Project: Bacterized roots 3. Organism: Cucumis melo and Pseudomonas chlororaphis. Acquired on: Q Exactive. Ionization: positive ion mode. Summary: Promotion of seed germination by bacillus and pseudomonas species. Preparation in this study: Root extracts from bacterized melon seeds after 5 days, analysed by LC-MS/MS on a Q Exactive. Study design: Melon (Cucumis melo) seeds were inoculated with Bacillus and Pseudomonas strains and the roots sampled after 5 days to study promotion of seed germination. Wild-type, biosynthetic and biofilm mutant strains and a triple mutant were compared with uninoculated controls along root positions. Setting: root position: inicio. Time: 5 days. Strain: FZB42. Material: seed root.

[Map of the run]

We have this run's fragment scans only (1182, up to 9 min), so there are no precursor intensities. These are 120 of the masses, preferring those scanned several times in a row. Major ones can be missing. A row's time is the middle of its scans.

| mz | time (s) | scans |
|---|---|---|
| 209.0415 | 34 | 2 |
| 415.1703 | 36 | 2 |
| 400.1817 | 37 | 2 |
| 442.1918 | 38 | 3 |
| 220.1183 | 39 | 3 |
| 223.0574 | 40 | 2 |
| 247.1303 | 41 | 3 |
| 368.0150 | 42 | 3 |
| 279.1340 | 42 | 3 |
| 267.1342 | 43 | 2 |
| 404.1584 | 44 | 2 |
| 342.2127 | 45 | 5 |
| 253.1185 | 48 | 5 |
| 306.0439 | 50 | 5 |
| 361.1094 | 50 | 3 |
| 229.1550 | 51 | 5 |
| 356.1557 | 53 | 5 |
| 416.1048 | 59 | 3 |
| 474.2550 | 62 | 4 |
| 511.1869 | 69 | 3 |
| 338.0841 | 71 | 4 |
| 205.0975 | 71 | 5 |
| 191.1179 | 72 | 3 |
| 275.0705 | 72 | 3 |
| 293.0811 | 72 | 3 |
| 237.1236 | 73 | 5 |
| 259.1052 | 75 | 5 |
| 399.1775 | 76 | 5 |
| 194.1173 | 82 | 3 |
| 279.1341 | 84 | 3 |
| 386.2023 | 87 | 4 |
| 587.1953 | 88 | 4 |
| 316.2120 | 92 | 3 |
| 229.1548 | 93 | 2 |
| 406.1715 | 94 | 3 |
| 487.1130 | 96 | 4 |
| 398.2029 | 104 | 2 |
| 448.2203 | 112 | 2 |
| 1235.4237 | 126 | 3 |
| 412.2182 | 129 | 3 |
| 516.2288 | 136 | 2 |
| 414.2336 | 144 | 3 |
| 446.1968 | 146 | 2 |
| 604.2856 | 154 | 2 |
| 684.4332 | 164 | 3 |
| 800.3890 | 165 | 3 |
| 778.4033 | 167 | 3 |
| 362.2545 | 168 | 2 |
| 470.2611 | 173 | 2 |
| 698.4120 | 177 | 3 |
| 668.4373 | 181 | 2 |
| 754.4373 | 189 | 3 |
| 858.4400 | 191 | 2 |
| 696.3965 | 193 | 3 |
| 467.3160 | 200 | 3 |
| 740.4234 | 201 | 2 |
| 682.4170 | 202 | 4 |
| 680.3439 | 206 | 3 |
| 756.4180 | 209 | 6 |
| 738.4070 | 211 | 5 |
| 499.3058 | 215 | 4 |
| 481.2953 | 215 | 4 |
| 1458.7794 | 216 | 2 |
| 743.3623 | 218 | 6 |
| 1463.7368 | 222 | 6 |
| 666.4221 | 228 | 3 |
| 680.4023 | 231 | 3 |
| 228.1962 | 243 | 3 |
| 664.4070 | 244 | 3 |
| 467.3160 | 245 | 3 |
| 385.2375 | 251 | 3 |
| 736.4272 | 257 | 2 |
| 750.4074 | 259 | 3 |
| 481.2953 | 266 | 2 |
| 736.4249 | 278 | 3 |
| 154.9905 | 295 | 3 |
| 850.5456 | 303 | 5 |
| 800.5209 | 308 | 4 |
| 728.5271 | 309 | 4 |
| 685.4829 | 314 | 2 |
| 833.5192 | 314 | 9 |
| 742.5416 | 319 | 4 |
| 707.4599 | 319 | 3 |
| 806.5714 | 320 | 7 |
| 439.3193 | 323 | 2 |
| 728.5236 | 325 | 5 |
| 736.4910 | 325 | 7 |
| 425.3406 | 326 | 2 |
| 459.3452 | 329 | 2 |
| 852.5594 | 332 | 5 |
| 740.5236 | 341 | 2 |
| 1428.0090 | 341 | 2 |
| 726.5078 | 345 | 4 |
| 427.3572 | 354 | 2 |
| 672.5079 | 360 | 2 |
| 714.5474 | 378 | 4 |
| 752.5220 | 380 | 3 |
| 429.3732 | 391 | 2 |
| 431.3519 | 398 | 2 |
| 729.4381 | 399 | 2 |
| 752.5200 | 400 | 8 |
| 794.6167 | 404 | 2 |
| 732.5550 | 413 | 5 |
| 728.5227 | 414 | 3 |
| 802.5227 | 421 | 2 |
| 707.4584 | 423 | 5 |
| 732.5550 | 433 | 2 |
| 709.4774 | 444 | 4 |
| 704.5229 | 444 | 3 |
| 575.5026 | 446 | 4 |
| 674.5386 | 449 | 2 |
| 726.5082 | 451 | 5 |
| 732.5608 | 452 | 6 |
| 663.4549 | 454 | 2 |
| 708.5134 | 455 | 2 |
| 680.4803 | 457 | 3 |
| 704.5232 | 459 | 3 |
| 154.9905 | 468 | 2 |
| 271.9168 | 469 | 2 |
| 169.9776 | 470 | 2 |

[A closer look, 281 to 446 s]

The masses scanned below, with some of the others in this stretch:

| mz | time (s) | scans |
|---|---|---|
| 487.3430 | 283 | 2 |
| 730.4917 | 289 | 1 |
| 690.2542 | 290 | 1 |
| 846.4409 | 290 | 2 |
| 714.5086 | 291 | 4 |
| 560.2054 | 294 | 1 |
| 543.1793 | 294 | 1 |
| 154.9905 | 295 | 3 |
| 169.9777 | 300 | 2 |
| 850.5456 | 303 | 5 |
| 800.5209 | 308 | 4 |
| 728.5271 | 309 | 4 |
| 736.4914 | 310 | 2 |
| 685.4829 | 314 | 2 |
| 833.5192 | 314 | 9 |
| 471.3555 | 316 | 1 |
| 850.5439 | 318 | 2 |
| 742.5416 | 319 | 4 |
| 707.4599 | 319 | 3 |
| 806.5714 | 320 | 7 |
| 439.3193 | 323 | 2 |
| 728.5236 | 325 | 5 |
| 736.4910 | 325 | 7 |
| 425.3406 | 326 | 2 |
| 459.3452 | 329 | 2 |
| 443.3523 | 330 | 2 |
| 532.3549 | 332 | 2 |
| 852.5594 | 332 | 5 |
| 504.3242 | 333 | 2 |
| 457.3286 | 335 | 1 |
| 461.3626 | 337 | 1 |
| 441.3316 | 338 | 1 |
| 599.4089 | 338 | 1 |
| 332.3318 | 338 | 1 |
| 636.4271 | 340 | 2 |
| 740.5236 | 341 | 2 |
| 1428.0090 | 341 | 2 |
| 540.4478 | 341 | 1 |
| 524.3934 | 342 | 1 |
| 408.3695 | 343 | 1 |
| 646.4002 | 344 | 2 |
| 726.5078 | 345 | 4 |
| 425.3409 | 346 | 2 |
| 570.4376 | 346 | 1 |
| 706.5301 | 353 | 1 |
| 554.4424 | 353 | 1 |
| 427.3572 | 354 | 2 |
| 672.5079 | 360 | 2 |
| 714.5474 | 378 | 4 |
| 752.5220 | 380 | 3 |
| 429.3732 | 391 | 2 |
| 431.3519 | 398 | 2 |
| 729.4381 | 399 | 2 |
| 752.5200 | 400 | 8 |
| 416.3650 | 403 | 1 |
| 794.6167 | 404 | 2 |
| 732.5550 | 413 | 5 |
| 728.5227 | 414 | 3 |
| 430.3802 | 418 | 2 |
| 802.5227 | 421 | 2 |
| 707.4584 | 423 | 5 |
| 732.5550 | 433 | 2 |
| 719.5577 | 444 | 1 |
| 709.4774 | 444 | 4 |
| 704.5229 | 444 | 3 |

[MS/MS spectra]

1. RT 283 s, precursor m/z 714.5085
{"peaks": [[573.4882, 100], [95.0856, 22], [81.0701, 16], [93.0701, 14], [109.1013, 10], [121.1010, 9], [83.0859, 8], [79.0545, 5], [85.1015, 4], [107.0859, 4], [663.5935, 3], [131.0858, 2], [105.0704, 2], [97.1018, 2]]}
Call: Lipid: PE 34:3 (C39H72NO8P, [M+H]+).
Annotated peaks:
m/z 79.0545 C6H7+
m/z 81.0701 C6H9+
m/z 83.0859 C6H11+
m/z 93.0701 C7H9+
m/z 95.0856 C7H11+
m/z 109.1013 C8H13+
m/z 121.1010 C9H13+
m/z 573.4882 C37H65O4+

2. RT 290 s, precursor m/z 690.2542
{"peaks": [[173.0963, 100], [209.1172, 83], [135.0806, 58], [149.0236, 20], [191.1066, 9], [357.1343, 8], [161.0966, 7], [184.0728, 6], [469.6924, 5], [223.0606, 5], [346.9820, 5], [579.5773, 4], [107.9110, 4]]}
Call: By mass alone: 135.0806 C9H11O+. Candidate ion formulas, none certain: C37H40NO12+ 0.10.

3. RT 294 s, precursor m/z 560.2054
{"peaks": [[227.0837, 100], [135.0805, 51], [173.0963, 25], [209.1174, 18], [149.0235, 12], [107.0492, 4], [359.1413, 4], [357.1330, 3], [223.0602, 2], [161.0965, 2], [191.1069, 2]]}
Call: By mass alone: 135.0805 C9H11O+. Candidate ion formulas, none certain: C28H35NO9P+ 0.42.

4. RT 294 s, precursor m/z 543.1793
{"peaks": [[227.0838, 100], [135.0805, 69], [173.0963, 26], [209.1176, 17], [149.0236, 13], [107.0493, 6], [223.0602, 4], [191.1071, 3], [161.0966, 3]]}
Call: By mass alone: 135.0805 C9H11O+, 107.0493 C7H7O+. Candidate ion formulas, none certain: C28H32O9P+ 0.13.

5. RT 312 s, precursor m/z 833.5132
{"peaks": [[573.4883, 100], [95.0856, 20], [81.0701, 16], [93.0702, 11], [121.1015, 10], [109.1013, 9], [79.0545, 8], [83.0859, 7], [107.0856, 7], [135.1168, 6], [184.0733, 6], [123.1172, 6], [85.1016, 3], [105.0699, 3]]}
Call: By mass alone: 135.1168 C10H15+, 123.1172 C9H15+, 121.1015 C9H13+, 109.1013 C8H13+, 107.0856 C8H11+, 95.0856 C7H11+, 93.0702 C7H9+, 83.0859 C6H11+, 81.0701 C6H9+, 79.0545 C6H7+.

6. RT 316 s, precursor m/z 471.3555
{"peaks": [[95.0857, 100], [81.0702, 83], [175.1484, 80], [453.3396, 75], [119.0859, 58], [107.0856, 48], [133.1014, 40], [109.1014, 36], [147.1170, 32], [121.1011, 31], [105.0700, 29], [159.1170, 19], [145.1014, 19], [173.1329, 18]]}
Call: By mass alone: 173.1329 C13H17+, 159.1170 C12H15+, 147.1170 C11H15+, 145.1014 C11H13+, 133.1014 C10H13+, 121.1011 C9H13+, 119.0859 C9H11+, 109.1014 C8H13+, 107.0856 C8H11+, 105.0700 C8H9+, 95.0857 C7H11+, 81.0702 C6H9+. Candidate ion formulas, none certain: C24H47N4O5+ 0.15.

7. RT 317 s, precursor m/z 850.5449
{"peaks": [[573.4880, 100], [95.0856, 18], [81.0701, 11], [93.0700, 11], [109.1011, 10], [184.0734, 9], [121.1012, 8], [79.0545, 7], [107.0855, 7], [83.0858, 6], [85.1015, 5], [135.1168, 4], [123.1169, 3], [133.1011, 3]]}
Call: PI 34:3, C43H77O13P, [M+NH4]+; phosphatidylinositol by its class-specific fragments.
Annotated peaks:
m/z 79.0545 C6H7+
m/z 81.0701 C6H9+
m/z 83.0858 C6H11+
m/z 85.1015 C6H13+
m/z 93.0700 C7H9+
m/z 95.0856 C7H11+
m/z 107.0855 C8H11+
m/z 109.1011 C8H13+
m/z 121.1012 C9H13+
m/z 573.4880 C37H65O4+

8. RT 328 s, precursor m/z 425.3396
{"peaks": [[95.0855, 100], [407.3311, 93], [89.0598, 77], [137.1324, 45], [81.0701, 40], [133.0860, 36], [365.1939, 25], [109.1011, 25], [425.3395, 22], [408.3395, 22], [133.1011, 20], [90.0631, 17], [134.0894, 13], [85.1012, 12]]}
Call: By mass alone: 137.1324 C10H17+, 133.1011 C10H13+, 133.0860 C6H13O3+, 109.1011 C8H13+, 95.0855 C7H11+, 89.0598 C4H9O2+, 85.1012 C6H13+, 81.0701 C6H9+. Possible markers: 133.0860 (polyethylene glycol unit), 89.0598 (polyethylene glycol unit).

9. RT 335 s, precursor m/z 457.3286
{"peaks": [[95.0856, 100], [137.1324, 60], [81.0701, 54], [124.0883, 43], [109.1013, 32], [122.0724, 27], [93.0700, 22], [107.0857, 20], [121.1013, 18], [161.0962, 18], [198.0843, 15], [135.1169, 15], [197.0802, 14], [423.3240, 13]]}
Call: By mass alone: 137.1324 C10H17+, 135.1169 C10H15+, 121.1013 C9H13+, 109.1013 C8H13+, 107.0857 C8H11+, 95.0856 C7H11+, 93.0700 C7H9+, 81.0701 C6H9+. Candidate ion formulas, none certain: C24H45N2O6+ 0.36. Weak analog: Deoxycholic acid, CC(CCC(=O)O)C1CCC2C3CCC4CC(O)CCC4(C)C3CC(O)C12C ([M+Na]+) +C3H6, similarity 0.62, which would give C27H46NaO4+.

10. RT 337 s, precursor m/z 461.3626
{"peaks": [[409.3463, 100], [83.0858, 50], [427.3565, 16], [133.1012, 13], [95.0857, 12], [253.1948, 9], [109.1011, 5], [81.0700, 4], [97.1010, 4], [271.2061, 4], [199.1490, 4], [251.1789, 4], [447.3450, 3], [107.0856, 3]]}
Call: Composition C29H49O4+; not identified further.

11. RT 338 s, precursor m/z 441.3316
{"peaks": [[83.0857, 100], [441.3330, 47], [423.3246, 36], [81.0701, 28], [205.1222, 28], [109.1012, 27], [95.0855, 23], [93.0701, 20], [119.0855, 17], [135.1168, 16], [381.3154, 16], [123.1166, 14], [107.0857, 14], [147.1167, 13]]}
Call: By mass alone: 147.1167 C11H15+, 135.1168 C10H15+, 123.1166 C9H15+, 119.0855 C9H11+, 109.1012 C8H13+, 107.0857 C8H11+, 95.0855 C7H11+, 93.0701 C7H9+, 83.0857 C6H11+, 81.0701 C6H9+.

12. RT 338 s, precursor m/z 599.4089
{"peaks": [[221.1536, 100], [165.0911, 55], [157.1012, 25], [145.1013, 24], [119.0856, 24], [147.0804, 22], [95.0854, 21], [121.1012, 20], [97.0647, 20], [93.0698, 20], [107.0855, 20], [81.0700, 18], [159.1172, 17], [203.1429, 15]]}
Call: Tentative composition C40H55O4+.
Annotated peaks:
m/z 81.0700 C6H9+
m/z 93.0698 C7H9+
m/z 95.0854 C7H11+
m/z 97.0647 C6H9O+
m/z 107.0855 C8H11+
m/z 119.0856 C9H11+
m/z 121.1012 C9H13+
m/z 145.1013 C11H13+
m/z 147.0804 C10H11O+
m/z 157.1012 C12H13+
m/z 159.1172 C12H15+
m/z 165.0911 C10H13O2+
m/z 203.1429 C14H19O+
m/z 221.1536 C14H21O2+

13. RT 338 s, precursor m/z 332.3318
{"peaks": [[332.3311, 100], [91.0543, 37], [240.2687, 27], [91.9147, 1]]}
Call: Tentatively Benzyl-dimethyl-tetradecylammonium, CCCCCCCCCCCCCC[N+](C)(C)Cc1ccccc1 or a related isomer (C23H42N, [M]+). Likely class: Benzene and substituted derivatives.
Annotated peaks:
m/z 91.0543 C7H7+
m/z 240.2687 C16H34N+ (loss of C7H8)
m/z 332.3311 C23H42N+ (precursor)

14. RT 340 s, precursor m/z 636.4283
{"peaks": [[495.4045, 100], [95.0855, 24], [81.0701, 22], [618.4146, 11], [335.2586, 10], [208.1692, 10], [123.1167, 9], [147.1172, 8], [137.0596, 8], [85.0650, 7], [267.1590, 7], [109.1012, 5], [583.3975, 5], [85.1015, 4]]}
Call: Candidate ion formulas, none certain: C39H58NO6+ 0.63. Assuming C39H58NO6+: peaks explained: 618.4146 C39H56NO5+, 583.3975 C36H55O6+, 335.2586 C21H35O3+, 267.1590 C15H23O4+, 208.1692 C13H22NO+, 147.1172 C11H15+, 137.0596 C8H9O2+, 123.1167 C9H15+, 109.1012 C8H13+, 95.0855 C7H11+, 85.1015 C6H13+, 85.0650 C5H9O+, 81.0701 C6H9+.

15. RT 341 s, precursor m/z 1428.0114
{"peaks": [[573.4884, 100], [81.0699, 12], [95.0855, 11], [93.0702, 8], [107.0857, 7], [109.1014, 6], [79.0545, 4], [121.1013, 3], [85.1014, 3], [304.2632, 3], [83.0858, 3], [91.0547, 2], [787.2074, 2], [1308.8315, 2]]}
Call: Composition C78H145N2O16P2+; not identified further. This ion alone may not settle the call. Some main peaks are unassigned, so the spectrum may be mixed.

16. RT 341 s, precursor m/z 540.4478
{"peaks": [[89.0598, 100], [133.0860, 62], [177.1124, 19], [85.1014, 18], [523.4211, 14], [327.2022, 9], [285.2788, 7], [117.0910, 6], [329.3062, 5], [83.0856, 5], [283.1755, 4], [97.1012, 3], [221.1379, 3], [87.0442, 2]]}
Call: Tentatively CCCCCCCCCCCCCCOCCOCCOCCOCCOCCOCCOCCO or a related isomer (C28H58O8, [M+NH4]+). Likely class: Organooxygen compounds.
Annotated peaks:
m/z 83.0856 C6H11+
m/z 85.1014 C6H13+
m/z 117.0910 C6H13O2+
m/z 283.1755 C12H27O7+
m/z 285.2788 C18H37O2+
m/z 327.2022 C14H31O8+
m/z 523.4211 C28H59O8+ (loss of NH3)

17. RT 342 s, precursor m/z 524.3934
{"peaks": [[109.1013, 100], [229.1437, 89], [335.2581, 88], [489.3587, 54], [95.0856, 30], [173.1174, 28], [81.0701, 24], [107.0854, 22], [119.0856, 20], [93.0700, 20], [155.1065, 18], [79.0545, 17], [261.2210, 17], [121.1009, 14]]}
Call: By mass alone: 173.1174 C9H17O3+, 155.1065 C9H15O2+, 121.1009 C9H13+, 119.0856 C9H11+, 109.1013 C8H13+, 107.0854 C8H11+, 95.0856 C7H11+, 93.0700 C7H9+, 81.0701 C6H9+, 79.0545 C6H7+. Candidate ion formulas, none certain: C30H54NO6+ 0.47.

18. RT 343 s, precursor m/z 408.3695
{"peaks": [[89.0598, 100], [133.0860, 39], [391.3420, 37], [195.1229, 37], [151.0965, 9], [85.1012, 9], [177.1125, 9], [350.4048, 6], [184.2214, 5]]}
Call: Tentatively 2-[2-[2-(2-tetradecoxyethoxy)ethoxy]ethoxy]ethanol, CCCCCCCCCCCCCCOCCOCCOCCOCCO or a related isomer (C22H46O5, [M+NH4]+).
Annotated peaks:
m/z 85.1012 C6H13+
m/z 151.0965 C6H15O4+
m/z 195.1229 C8H19O5+
m/z 391.3420 C22H47O5+ (loss of NH3)

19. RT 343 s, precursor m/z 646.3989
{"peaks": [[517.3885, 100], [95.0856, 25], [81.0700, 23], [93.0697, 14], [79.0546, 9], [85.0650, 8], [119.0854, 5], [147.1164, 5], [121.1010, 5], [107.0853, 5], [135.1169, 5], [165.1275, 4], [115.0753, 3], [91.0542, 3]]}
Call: By mass alone: 147.1164 C11H15+, 121.1010 C9H13+, 119.0854 C9H11+, 95.0856 C7H11+, 93.0697 C7H9+, 85.0650 C5H9O+, 81.0700 C6H9+, 79.0546 C6H7+.

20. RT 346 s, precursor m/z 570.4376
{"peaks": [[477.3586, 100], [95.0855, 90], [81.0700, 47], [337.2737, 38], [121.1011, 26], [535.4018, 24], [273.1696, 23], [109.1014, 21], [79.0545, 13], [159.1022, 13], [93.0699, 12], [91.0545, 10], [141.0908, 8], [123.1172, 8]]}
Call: Tentative composition C32H60NO7+.
Annotated peaks:
m/z 79.0545 C6H7+
m/z 81.0700 C6H9+
m/z 91.0545 C7H7+
m/z 93.0699 C7H9+
m/z 95.0855 C7H11+
m/z 109.1014 C8H13+
m/z 121.1011 C9H13+
m/z 123.1172 C9H15+
m/z 141.0908 C8H13O2+
m/z 159.1022 C8H15O3+
m/z 273.1696 C14H25O5+
m/z 337.2737 C21H37O3+
m/z 477.3586 C29H49O5+
m/z 535.4018 C32H55O6+ (loss of H2O + NH3)

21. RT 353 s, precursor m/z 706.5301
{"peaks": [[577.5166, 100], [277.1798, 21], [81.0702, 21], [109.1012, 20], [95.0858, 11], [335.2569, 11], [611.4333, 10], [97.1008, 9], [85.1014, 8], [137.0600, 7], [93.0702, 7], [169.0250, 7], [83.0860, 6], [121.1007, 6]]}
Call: Tentative composition C38H75NO8P+. The selected precursor is its M+2 isotope peak.

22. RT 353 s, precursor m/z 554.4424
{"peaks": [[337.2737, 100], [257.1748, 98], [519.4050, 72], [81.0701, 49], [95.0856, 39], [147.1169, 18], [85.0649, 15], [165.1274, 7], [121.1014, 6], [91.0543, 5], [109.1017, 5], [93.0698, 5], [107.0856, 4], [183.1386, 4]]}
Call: Tentative composition C32H60NO6+.
Annotated peaks:
m/z 81.0701 C6H9+
m/z 85.0649 C5H9O+
m/z 91.0543 C7H7+
m/z 93.0698 C7H9+
m/z 95.0856 C7H11+
m/z 107.0856 C8H11+
m/z 109.1017 C8H13+
m/z 121.1014 C9H13+
m/z 147.1169 C11H15+
m/z 165.1274 C11H17O+
m/z 183.1386 C11H19O2+
m/z 257.1748 C14H25O4+
m/z 337.2737 C21H37O3+
m/z 519.4050 C32H55O5+ (loss of H2O + NH3)

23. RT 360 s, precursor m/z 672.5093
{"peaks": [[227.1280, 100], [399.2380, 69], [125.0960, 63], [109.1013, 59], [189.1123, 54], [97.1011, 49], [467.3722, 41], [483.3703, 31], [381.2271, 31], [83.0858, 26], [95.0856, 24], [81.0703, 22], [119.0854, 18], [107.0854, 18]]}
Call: Tentative composition C37H70NO9+.
Annotated peaks:
m/z 81.0703 C6H9+
m/z 83.0858 C6H11+
m/z 95.0856 C7H11+
m/z 97.1011 C7H13+
m/z 107.0854 C8H11+
m/z 109.1013 C8H13+
m/z 119.0854 C9H11+
m/z 125.0960 C8H13O+
m/z 189.1123 C9H17O4+
m/z 227.1280 C12H19O4+
m/z 399.2380 C21H35O7+
m/z 467.3722 C28H51O5+

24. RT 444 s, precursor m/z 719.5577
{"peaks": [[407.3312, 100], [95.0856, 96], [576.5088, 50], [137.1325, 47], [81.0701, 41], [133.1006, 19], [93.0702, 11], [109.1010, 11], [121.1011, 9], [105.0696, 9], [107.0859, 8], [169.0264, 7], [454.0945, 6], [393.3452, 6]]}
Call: By mass alone: 137.1325 C10H17+, 133.1006 C10H13+, 121.1011 C9H13+, 109.1010 C8H13+, 107.0859 C8H11+, 105.0696 C8H9+, 95.0856 C7H11+, 93.0702 C7H9+, 81.0701 C6H9+.

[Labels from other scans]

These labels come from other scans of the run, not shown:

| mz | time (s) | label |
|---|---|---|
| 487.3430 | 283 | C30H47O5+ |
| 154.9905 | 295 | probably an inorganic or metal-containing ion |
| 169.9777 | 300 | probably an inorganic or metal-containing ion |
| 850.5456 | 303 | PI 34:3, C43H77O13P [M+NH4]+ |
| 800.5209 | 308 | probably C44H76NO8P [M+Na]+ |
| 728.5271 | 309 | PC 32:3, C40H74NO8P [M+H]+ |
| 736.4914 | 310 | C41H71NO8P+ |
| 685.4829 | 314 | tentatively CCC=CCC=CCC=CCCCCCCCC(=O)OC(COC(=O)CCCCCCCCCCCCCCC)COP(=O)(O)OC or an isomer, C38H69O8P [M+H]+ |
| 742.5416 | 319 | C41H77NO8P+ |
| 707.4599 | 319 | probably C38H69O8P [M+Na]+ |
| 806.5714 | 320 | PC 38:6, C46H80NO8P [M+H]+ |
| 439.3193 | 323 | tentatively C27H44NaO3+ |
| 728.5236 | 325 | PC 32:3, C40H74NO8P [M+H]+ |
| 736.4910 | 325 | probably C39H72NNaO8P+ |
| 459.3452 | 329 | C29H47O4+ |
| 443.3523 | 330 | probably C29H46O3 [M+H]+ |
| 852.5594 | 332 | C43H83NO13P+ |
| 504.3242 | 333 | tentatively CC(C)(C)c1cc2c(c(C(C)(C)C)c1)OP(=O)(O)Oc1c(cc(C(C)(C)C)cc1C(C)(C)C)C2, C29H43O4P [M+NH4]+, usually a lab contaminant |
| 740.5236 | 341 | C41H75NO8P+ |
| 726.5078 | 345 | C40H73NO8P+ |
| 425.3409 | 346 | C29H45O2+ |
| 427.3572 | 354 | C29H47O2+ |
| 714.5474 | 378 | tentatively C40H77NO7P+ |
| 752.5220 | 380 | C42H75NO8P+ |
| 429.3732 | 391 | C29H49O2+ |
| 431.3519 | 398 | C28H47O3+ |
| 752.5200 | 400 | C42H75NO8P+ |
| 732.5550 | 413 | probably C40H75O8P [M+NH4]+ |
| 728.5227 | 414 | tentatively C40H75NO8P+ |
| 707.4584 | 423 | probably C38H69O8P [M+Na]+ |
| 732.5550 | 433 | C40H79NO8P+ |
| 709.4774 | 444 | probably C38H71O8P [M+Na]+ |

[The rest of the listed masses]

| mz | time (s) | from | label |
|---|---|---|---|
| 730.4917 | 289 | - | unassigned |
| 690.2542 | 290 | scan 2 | unassigned |
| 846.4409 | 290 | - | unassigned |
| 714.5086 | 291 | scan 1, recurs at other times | PE 34:3, C39H72NO8P [M+H]+ (perhaps background, or a peak's tail) |
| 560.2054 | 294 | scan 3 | unassigned |
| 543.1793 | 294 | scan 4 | unassigned |
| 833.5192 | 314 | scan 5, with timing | probably [M+H]+ of the molecule that gives 850.5439 (PI 34:3) |
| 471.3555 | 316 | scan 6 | unassigned |
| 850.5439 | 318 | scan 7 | PI 34:3, C43H77O13P [M+NH4]+ |
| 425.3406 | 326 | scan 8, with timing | probably [M+H-H2O]+ of the molecule that gives 443.3523 (C29H46O3) |
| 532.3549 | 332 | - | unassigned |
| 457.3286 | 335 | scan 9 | unassigned |
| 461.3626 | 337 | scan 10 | probably C29H49O4+ |
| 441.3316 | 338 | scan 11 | unassigned |
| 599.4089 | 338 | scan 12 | tentatively C40H55O4+ |
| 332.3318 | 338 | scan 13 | tentatively Benzyl-dimethyl-tetradecylammonium or an isomer, C23H42N [M]+, usually a lab contaminant |
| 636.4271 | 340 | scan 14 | unassigned |
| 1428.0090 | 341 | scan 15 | probably C78H145N2O16P2+ (the spectrum may be mixed) |
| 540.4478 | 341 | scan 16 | tentatively CCCCCCCCCCCCCCOCCOCCOCCOCCOCCOCCOCCO or an isomer, C28H58O8 [M+NH4]+, usually a lab contaminant |
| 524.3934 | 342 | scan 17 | unassigned |
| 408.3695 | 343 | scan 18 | tentatively 2-[2-[2-(2-tetradecoxyethoxy)ethoxy]ethoxy]ethanol or an isomer, C22H46O5 [M+NH4]+, usually a lab contaminant |
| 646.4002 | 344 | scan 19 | unassigned |
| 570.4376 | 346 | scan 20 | tentatively C32H60NO7+ |
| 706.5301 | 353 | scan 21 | perhaps an isotope peak of C38H75NO8P+ |
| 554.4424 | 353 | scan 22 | tentatively C32H60NO6+ |
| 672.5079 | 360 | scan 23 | tentatively C37H70NO9+ |
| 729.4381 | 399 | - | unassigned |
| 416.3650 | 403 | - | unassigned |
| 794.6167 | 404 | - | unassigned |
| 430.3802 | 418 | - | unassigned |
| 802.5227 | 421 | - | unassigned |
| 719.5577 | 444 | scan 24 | unassigned |
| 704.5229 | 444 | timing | probably [M+NH4]+ of the molecule that gives 709.4774 (C38H71O8P) |

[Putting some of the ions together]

- At 318 s, 2 masses probably come from one molecule, PI 34:3 (C43H77O13P): 850.5439 [M+NH4]+ and 833.5192 [M+H]+.
- At 330 s, 2 masses probably come from one molecule, C29H46O3: 443.3523 [M+H]+ and 425.3406 [M+H-H2O]+.
- At 444 s, 2 masses probably come from one molecule, C38H71O8P: 709.4774 [M+Na]+ and 704.5229 [M+NH4]+.